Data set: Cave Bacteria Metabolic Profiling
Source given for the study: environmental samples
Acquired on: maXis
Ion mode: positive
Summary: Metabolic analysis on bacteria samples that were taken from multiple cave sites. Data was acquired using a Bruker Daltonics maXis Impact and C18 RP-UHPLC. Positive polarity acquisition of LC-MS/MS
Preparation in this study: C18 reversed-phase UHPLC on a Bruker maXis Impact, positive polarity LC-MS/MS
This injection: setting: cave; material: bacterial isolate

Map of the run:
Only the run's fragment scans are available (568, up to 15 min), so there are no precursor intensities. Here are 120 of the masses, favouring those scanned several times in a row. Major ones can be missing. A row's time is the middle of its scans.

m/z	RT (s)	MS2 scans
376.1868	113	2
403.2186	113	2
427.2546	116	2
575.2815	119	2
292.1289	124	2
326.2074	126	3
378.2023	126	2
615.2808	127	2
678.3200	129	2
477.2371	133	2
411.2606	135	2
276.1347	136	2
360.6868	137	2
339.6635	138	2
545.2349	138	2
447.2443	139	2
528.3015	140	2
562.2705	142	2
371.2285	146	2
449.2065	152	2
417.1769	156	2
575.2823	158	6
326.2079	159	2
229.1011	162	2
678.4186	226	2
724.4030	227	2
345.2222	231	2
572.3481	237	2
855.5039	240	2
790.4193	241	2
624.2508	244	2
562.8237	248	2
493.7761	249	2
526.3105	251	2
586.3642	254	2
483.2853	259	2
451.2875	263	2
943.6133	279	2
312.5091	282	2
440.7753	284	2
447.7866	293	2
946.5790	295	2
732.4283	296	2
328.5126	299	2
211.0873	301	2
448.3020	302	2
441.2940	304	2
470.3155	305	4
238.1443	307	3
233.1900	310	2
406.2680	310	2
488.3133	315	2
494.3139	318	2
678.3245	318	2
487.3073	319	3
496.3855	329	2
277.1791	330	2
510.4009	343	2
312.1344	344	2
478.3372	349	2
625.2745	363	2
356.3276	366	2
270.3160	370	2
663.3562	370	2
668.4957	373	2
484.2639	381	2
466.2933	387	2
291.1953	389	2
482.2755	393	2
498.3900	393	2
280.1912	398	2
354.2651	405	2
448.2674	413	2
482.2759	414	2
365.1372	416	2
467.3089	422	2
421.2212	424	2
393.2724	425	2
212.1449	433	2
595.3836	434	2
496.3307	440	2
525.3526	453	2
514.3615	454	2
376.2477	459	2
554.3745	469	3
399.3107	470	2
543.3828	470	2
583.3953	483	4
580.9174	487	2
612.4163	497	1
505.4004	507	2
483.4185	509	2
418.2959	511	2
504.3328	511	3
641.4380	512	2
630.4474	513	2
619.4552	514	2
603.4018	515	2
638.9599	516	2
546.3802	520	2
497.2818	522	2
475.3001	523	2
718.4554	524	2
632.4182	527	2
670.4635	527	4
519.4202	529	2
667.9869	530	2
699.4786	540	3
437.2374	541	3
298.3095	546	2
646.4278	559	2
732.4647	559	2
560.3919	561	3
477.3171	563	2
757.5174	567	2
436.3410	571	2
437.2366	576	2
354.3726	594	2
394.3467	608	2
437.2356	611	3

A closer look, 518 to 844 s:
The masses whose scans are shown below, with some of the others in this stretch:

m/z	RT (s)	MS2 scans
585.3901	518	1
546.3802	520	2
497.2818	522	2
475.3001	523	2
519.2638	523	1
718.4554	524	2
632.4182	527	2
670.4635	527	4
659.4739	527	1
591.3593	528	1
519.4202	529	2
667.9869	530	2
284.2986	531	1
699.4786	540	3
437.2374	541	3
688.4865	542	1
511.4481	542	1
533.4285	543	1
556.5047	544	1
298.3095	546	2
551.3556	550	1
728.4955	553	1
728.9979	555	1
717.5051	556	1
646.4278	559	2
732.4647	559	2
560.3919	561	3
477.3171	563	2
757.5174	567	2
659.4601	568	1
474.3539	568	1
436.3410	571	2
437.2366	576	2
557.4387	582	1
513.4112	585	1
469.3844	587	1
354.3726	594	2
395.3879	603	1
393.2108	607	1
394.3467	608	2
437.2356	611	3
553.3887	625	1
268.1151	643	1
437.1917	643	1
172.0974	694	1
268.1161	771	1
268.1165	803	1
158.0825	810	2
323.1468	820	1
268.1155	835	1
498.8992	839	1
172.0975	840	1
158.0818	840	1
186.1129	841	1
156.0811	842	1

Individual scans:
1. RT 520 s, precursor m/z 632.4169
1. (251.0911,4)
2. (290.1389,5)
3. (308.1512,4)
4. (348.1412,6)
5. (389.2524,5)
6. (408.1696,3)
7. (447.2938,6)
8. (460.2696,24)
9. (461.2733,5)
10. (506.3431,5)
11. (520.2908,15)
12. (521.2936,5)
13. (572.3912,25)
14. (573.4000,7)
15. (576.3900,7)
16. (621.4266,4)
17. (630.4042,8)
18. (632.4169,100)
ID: Tentative composition C34H59NNaO8+. This scan alone may not settle the call. (p = 0.73).
Peaks:
632.4169 = C34H59NNaO8+ (precursor)
572.3912 = C32H55NNaO6+ (loss of C2H4O2)
520.2908 = C26H43NNaO8+
460.2696 = C24H39NNaO6+
348.1412 = C16H23NNaO6+
308.1512 = C16H22NO5+

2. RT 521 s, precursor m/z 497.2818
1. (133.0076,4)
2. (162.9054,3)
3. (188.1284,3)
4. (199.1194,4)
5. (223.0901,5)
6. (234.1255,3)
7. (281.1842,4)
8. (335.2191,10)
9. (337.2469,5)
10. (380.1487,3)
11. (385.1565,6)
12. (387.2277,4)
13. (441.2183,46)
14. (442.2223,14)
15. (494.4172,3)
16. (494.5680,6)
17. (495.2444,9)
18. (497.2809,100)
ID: C28H43NaO4P+; most likely C28H43O4P as [M+Na]+. No structure assigned. Another ion of the same compound would help confirm this. (p = 0.80).
Peaks:
497.2809 = C28H43NaO4P+ (precursor)
441.2183 = C24H35NaO4P+ (loss of C4H8)
385.1565 = C20H27NaO4P+

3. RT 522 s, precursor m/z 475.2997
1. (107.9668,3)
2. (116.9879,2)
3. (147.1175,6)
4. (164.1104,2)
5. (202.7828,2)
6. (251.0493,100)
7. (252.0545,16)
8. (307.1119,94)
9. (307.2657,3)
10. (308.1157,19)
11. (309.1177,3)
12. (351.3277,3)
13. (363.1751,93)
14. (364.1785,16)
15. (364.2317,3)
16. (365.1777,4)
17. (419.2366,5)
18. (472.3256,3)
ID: Elutes with scan 2, and together they fit one molecule, C28H43O4P, as [M+Na]+ there and [M+H]+ here. The ion is then C28H44O4P+.
Peaks:
419.2366 = C24H36O4P+ (loss of C4H8)
363.1751 = C20H28O4P+
307.1119 = C16H20O4P+
147.1175 = C11H15+

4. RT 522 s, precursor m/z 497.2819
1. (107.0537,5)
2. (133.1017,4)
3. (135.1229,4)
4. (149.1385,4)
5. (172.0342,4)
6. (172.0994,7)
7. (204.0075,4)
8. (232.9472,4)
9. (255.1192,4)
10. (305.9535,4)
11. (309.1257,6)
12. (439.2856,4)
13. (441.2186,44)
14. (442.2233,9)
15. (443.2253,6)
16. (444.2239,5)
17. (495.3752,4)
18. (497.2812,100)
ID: C28H43NaO4P+; most likely C28H43O4P as [M+Na]+. No structure assigned. (p = 0.82). Class: Organic phosphoric acids and derivatives. Another ion of the same compound would help confirm this.
Peaks:
497.2812 = C28H43NaO4P+ (precursor)
441.2186 = C24H35NaO4P+ (loss of C4H8)
255.1192 = C20H15+
133.1017 = C10H13+

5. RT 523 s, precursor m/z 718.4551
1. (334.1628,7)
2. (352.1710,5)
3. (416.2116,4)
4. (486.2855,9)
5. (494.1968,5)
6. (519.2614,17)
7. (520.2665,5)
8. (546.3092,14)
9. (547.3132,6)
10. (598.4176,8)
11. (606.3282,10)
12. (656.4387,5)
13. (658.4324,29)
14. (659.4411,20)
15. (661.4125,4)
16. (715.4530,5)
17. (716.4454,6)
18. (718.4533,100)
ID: Precursor loses C2H4O2 to 658.4324. Candidate ion formulas, none certain: C40H64NO10+ 0.11.

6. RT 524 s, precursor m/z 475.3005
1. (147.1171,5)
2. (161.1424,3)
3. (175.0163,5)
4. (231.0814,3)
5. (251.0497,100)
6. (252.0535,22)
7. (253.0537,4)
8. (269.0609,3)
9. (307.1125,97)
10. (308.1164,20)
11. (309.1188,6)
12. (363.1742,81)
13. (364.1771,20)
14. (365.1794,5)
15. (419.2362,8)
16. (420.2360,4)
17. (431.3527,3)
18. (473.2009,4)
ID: Comes out with scan 2, and together they fit one molecule, C28H43O4P, as [M+Na]+ there and [M+H]+ here. So this ion is probably C28H44O4P+.
Peaks:
419.2362 = C24H36O4P+ (loss of C4H8)
363.1742 = C20H28O4P+
307.1125 = C16H20O4P+
147.1171 = C11H15+

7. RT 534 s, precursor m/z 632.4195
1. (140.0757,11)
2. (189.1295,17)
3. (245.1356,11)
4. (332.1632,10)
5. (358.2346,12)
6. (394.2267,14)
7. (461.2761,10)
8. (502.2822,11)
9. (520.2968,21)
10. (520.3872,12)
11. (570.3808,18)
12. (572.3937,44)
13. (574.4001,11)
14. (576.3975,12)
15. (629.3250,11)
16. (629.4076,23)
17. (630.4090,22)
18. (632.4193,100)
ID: Precursor loses C2H4O2 to 572.3937.

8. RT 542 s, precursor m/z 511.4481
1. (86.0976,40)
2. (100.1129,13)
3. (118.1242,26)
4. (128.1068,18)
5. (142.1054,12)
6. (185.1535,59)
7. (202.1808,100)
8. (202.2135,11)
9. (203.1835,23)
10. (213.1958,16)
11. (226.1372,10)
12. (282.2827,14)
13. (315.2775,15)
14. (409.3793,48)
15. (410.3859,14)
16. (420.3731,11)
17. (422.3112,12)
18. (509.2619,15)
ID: Low-mass fragments fit 118.1242 C6H16NO+, 100.1129 C6H14N+, 86.0976 C5H12N+. Candidate ion formulas, none certain: C30H59N2O4+ 0.43.

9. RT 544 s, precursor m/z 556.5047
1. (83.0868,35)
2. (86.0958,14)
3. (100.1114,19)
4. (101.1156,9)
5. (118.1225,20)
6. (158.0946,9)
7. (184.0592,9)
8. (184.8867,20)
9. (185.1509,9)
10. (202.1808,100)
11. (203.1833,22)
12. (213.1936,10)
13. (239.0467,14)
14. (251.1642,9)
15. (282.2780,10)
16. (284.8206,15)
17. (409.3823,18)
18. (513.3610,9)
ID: Low-mass fragments fit 118.1225 C6H16NO+, 100.1114 C6H14N+, 86.0958 C5H12N+, 83.0868 C6H11+. Candidate ion formulas, none certain: C37H66NO2+ 0.12.

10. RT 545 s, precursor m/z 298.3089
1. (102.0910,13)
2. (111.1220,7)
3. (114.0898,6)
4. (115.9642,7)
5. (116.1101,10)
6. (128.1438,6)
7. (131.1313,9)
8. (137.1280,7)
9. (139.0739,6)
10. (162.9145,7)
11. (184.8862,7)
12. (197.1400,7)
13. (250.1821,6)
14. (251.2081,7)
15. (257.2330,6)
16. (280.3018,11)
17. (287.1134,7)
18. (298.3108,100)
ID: Tentative composition C19H40NO+.

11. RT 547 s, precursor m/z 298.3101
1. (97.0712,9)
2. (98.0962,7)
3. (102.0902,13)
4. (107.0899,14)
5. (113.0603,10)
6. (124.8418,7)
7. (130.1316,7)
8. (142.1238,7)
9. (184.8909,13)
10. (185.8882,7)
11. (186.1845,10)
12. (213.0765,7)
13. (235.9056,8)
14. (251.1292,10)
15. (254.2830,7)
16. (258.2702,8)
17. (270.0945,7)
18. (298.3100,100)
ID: Tentative composition C19H40NO+.

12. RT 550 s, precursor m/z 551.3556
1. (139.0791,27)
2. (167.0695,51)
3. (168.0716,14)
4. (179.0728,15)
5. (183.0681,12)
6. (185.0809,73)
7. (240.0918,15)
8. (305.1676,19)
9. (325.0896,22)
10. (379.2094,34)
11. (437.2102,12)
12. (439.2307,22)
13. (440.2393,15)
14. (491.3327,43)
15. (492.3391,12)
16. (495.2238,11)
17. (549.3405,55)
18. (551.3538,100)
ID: C29H52NaO8+; most likely C29H52O8 as [M+Na]+. No structure assigned. This scan alone may not settle the call. (p = 0.77).
Peaks:
551.3538 = C29H52NaO8+ (precursor)
491.3327 = C27H48NaO6+ (loss of C2H4O2)
439.2307 = C21H36NaO8+
437.2102 = C21H34NaO8+
379.2094 = C19H32NaO6+
325.0896 = C13H18NaO8+
185.0809 = C9H13O4+

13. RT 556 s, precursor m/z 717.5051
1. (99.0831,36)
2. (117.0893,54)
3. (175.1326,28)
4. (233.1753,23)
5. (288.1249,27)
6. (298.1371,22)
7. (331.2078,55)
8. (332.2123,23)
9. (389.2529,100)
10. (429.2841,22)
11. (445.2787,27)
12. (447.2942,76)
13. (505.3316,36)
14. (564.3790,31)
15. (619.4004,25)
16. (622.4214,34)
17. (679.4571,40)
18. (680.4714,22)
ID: Tentative composition C39H74O9P+. This scan alone may not settle the call. (p = 0.63).
Peaks:
619.4004 = C32H60O9P+ (loss of C7H14)
233.1753 = C12H25O4+
175.1326 = C9H19O3+
117.0893 = C6H13O2+
Structure candidates for C39H73O9P [M+H]+, most likely first:
CCCCCCC=CCCCCCCCCCC(=O)OC(COC(=O)CCCCCCCC=CCCCCCC)COP(=O)(O)OCCO 0.11
Phosphatidyl ethanol, CCCCCCC=CCCCCCCCC(=O)OC(COC(=O)CCCCCCCC=CCCCCCCCC)COP(=O)(O)OCCO 0.07
none of these 0.82

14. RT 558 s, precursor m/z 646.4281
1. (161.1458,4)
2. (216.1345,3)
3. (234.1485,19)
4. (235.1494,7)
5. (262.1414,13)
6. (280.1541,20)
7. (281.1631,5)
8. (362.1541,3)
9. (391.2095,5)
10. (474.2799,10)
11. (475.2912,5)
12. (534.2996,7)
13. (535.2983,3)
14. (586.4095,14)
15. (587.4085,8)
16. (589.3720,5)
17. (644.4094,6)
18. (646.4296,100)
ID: Tentative composition C35H61NNaO8+. This scan alone may not settle the call. (p = 0.72).
Peaks:
646.4296 = C35H61NNaO8+ (precursor)
589.3720 = C32H54NaO8+ (loss of C3H7N)
534.2996 = C27H45NNaO8+
474.2799 = C25H41NNaO6+
362.1541 = C17H25NNaO6+
216.1345 = C12H19NNaO+

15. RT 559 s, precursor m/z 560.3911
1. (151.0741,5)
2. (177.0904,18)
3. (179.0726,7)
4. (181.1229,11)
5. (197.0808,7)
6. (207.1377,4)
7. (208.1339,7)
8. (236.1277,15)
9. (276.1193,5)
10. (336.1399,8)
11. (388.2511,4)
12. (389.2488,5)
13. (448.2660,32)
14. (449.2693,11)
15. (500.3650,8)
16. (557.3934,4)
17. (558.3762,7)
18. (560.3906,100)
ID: Tentative composition C31H55NNaO6+. This scan alone may not settle the call. (p = 0.67).
Peaks:
560.3906 = C31H55NNaO6+ (precursor)
448.2660 = C23H39NNaO6+
336.1399 = C15H23NNaO6+
276.1193 = C13H19NNaO4+
208.1339 = C12H18NO2+
181.1229 = C11H17O2+

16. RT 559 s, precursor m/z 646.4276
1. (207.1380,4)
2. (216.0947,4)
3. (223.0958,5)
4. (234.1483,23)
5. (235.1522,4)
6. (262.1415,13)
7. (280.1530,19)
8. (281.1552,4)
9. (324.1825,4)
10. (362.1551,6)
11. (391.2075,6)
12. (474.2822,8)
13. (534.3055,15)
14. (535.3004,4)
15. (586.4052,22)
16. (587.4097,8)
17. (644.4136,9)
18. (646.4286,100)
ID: Tentative composition C35H61NNaO8+. This scan alone may not settle the call. (p = 0.73).
Peaks:
646.4286 = C35H61NNaO8+ (precursor)
586.4052 = C33H57NNaO6+ (loss of C2H4O2)
534.3055 = C27H45NNaO8+
474.2822 = C25H41NNaO6+
362.1551 = C17H25NNaO6+
324.1825 = C17H26NO5+

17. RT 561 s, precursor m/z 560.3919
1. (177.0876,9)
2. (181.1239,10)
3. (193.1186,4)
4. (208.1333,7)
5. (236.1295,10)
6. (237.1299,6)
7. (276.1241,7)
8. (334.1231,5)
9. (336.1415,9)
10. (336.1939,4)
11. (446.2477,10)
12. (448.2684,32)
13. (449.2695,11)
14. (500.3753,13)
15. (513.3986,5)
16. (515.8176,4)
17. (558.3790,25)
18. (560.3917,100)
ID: Tentative composition C31H55NNaO6+. This scan alone may not settle the call. (p = 0.72).
Peaks:
560.3917 = C31H55NNaO6+ (precursor)
448.2684 = C23H39NNaO6+
446.2477 = C23H37NNaO6+
336.1415 = C15H23NNaO6+
334.1231 = C15H21NNaO6+
237.1299 = C17H17O+
236.1295 = C13H18NO3+
193.1186 = C10H18NaO2+
181.1239 = C11H17O2+
177.0876 = C9H14NaO2+

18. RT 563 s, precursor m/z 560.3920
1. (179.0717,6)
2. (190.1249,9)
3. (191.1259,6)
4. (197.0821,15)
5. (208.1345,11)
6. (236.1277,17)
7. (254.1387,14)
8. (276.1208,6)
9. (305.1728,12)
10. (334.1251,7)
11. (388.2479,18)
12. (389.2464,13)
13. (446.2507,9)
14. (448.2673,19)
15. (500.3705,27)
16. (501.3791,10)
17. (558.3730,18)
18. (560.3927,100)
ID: Tentative composition C31H55NNaO6+. This scan alone may not settle the call. (p = 0.72).
Peaks:
560.3927 = C31H55NNaO6+ (precursor)
500.3705 = C29H51NNaO4+ (loss of C2H4O2)
448.2673 = C23H39NNaO6+
446.2507 = C23H37NNaO6+
388.2479 = C21H35NNaO4+
334.1251 = C15H21NNaO6+
208.1345 = C12H18NO2+
197.0821 = C10H13O4+
191.1259 = C9H19O4+
190.1249 = C12H16NO+
179.0717 = C10H11O3+

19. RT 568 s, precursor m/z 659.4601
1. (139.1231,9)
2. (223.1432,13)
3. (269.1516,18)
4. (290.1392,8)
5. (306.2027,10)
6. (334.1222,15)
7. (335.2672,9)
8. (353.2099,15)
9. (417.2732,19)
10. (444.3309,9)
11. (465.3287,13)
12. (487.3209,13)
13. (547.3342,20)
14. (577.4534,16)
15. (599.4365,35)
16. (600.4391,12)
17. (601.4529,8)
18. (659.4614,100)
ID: C36H64N2NaO7+; most likely C36H64N2O7 as [M+Na]+. No structure assigned. This scan alone may not settle the call. (p = 0.84).
Peaks:
659.4614 = C36H64N2NaO7+ (precursor)
599.4365 = C34H60N2NaO5+ (loss of C2H4O2)
547.3342 = C28H48N2NaO7+
306.2027 = C16H29NNaO3+
139.1231 = C8H15N2+

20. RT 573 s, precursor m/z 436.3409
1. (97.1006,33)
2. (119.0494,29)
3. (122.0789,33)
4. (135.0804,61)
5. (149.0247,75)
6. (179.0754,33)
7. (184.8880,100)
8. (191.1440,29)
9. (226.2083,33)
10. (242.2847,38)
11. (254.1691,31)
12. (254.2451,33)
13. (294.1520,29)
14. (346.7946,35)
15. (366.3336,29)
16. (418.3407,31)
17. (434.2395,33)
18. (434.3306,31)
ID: Tentative composition C26H46NO4+. This scan alone may not settle the call. Much of the strong signal is not assigned to this ion.

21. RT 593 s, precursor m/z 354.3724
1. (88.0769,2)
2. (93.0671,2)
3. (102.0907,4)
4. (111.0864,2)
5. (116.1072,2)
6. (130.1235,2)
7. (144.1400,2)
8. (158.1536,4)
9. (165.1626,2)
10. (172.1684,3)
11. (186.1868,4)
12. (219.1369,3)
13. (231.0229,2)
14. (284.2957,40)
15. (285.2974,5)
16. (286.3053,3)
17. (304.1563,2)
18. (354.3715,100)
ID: Likely amylamine-C18:0, CCCCCCCCCCCCCCCCCC(=O)NCCCCC or a close isomer (C23H47NO, [M+H]+). (p = 0.75).
Peaks:
354.3715 = C23H48NO+ (precursor)
284.2957 = C18H38NO+ (loss of C5H10)
186.1868 = C11H24NO+
172.1684 = C10H22NO+
165.1626 = C12H21+
158.1536 = C9H20NO+
144.1400 = C8H18NO+
130.1235 = C7H16NO+
116.1072 = C6H14NO+
102.0907 = C5H12NO+
88.0769 = C4H10NO+
Structure candidates for C23H47NO [M+H]+, most likely first:
amylamine-C18:0, CCCCCCCCCCCCCCCCCC(=O)NCCCCC 0.20
N-(3-methylbutyl)octadecanamide, CCCCCCCCCCCCCCCCCC(=O)NCCC(C)C 0.15
N-octadecylpentanamide, CCCCCCCCCCCCCCCCCCNC(=O)CCCC 0.03
none of these 0.62

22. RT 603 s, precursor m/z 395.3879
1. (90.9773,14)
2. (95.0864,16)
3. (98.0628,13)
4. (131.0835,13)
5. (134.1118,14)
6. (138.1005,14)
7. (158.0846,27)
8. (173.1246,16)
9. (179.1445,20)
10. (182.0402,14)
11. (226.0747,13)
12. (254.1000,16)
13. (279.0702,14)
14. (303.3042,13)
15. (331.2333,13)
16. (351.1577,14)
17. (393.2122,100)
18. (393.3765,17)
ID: Low-mass fragments fit 95.0864 C7H11+.

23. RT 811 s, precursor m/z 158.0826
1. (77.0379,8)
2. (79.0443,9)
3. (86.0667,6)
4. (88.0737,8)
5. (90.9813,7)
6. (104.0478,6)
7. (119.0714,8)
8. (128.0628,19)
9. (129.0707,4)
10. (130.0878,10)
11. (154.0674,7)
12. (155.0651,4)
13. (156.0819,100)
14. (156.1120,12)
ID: Tentative composition C7H12NO3+. This scan alone may not settle the call. Much of the strong signal is not assigned to this ion.

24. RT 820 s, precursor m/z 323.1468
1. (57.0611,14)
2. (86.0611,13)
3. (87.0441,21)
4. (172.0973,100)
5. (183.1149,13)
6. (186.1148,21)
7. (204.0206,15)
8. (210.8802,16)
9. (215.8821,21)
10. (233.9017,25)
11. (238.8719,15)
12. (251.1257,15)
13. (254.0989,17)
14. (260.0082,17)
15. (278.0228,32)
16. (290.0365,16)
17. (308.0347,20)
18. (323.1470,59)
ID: Low-mass fragments fit 87.0441 C4H7O2+, 86.0611 C4H8NO+.

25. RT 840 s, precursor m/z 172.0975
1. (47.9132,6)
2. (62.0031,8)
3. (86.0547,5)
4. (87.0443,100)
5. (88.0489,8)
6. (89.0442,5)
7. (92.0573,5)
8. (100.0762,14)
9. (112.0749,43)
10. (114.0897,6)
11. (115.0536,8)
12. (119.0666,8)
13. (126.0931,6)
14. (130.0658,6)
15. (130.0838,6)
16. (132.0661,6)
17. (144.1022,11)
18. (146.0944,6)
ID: Tentative composition C8H14NO3+. (p = 0.67).
Peaks:
144.1022 = C7H14NO2+ (loss of CO)
132.0661 = C5H10NO3+ (loss of C3H4)
126.0931 = C7H12NO+ (loss of CH2O2)
114.0897 = C6H12NO+ (loss of C2H2O2)
112.0749 = C6H10NO+ (loss of C2H4O2)
100.0762 = C5H10NO+ (loss of C3H4O2)
87.0443 = C4H7O2+ (loss of C4H7NO)
62.0031 = C4N+

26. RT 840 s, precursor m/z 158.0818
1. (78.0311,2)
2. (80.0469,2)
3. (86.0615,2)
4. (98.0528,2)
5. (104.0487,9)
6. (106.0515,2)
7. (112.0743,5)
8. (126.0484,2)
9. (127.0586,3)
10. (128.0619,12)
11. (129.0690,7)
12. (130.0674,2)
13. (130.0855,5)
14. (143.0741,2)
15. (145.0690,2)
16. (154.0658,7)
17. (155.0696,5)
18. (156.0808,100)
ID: Tentative composition C7H12NO3+. This scan alone may not settle the call. Much of the strong signal is not assigned to this ion.

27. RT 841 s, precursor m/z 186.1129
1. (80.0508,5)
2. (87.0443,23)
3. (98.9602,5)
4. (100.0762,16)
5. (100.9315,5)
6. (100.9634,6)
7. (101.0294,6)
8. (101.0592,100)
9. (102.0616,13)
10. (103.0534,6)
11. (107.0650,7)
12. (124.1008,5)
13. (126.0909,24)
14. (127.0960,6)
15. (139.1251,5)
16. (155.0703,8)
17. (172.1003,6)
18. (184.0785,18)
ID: C9H16NO3+; most likely C9H15NO3 as [M+H]+. No structure assigned. (p = 0.80).
Peaks:
155.0703 = C8H11O3+ (loss of CH5N)
126.0909 = C7H12NO+ (loss of C2H4O2)
103.0534 = C8H7+
101.0592 = C5H9O2+ (loss of C4H7NO)
100.0762 = C5H10NO+ (loss of C4H6O2)
87.0443 = C4H7O2+ (loss of C5H9NO)
80.0508 = C5H6N+

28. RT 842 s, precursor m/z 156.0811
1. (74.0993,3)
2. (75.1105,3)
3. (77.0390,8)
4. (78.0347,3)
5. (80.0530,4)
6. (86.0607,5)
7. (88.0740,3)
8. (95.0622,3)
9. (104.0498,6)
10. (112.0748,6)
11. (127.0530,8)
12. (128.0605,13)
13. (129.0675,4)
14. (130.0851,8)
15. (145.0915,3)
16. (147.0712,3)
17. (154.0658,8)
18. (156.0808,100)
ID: C11H10N+; most likely C11H9N as [M+H]+. No structure assigned.

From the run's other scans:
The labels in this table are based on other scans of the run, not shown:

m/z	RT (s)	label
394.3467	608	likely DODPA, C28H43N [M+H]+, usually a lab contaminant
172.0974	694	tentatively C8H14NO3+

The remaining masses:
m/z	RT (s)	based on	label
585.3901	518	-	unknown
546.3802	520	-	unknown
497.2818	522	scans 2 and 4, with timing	probably [M+Na]+ of the molecule that gives 475.3001 (C28H43O4P)
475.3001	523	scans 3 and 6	probably C28H43O4P [M+H]+
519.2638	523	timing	probably [M+2Na-H]+ of the molecule that gives 475.3001 (C28H43O4P)
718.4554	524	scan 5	unknown
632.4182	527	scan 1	tentatively C34H59NNaO8+
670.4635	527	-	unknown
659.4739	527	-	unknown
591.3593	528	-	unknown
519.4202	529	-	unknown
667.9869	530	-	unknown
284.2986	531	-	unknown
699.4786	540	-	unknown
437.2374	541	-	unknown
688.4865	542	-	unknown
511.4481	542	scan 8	unknown
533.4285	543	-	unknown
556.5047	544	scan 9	unknown
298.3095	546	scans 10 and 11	tentatively C19H40NO+
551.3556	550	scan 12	probably C29H52O8 [M+Na]+
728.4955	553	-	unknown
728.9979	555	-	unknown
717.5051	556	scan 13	tentatively C39H74O9P+
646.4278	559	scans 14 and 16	tentatively C35H61NNaO8+
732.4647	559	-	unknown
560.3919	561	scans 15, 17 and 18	tentatively C31H55NNaO6+
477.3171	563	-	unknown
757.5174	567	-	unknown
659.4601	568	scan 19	probably C36H64N2O7 [M+Na]+
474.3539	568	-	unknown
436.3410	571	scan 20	tentatively C26H46NO4+ (the spectrum may be mixed)
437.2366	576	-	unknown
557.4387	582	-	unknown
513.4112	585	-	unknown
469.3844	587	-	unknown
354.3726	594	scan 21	likely amylamine-C18:0 or an isomer, C23H47NO [M+H]+
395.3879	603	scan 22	unknown
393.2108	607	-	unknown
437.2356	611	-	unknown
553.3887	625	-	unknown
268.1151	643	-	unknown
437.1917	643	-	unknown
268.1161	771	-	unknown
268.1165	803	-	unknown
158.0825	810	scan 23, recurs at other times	tentatively C7H12NO3+ (the spectrum may be mixed) (perhaps background, or a peak's tail)
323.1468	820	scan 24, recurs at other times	unknown (perhaps background, or a peak's tail)
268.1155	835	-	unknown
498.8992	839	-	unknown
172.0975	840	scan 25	tentatively C8H14NO3+
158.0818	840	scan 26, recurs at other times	tentatively C7H12NO3+ (the spectrum may be mixed) (perhaps background, or a peak's tail)
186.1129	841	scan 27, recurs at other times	probably C9H15NO3 [M+H]+ (perhaps background, or a peak's tail)
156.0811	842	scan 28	probably C11H9N [M+H]+

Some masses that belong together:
- At 523 s, 3 masses probably come from one molecule, C28H43O4P: 475.3001 [M+H]+, 497.2818 [M+Na]+ and 519.2638 [M+2Na-H]+.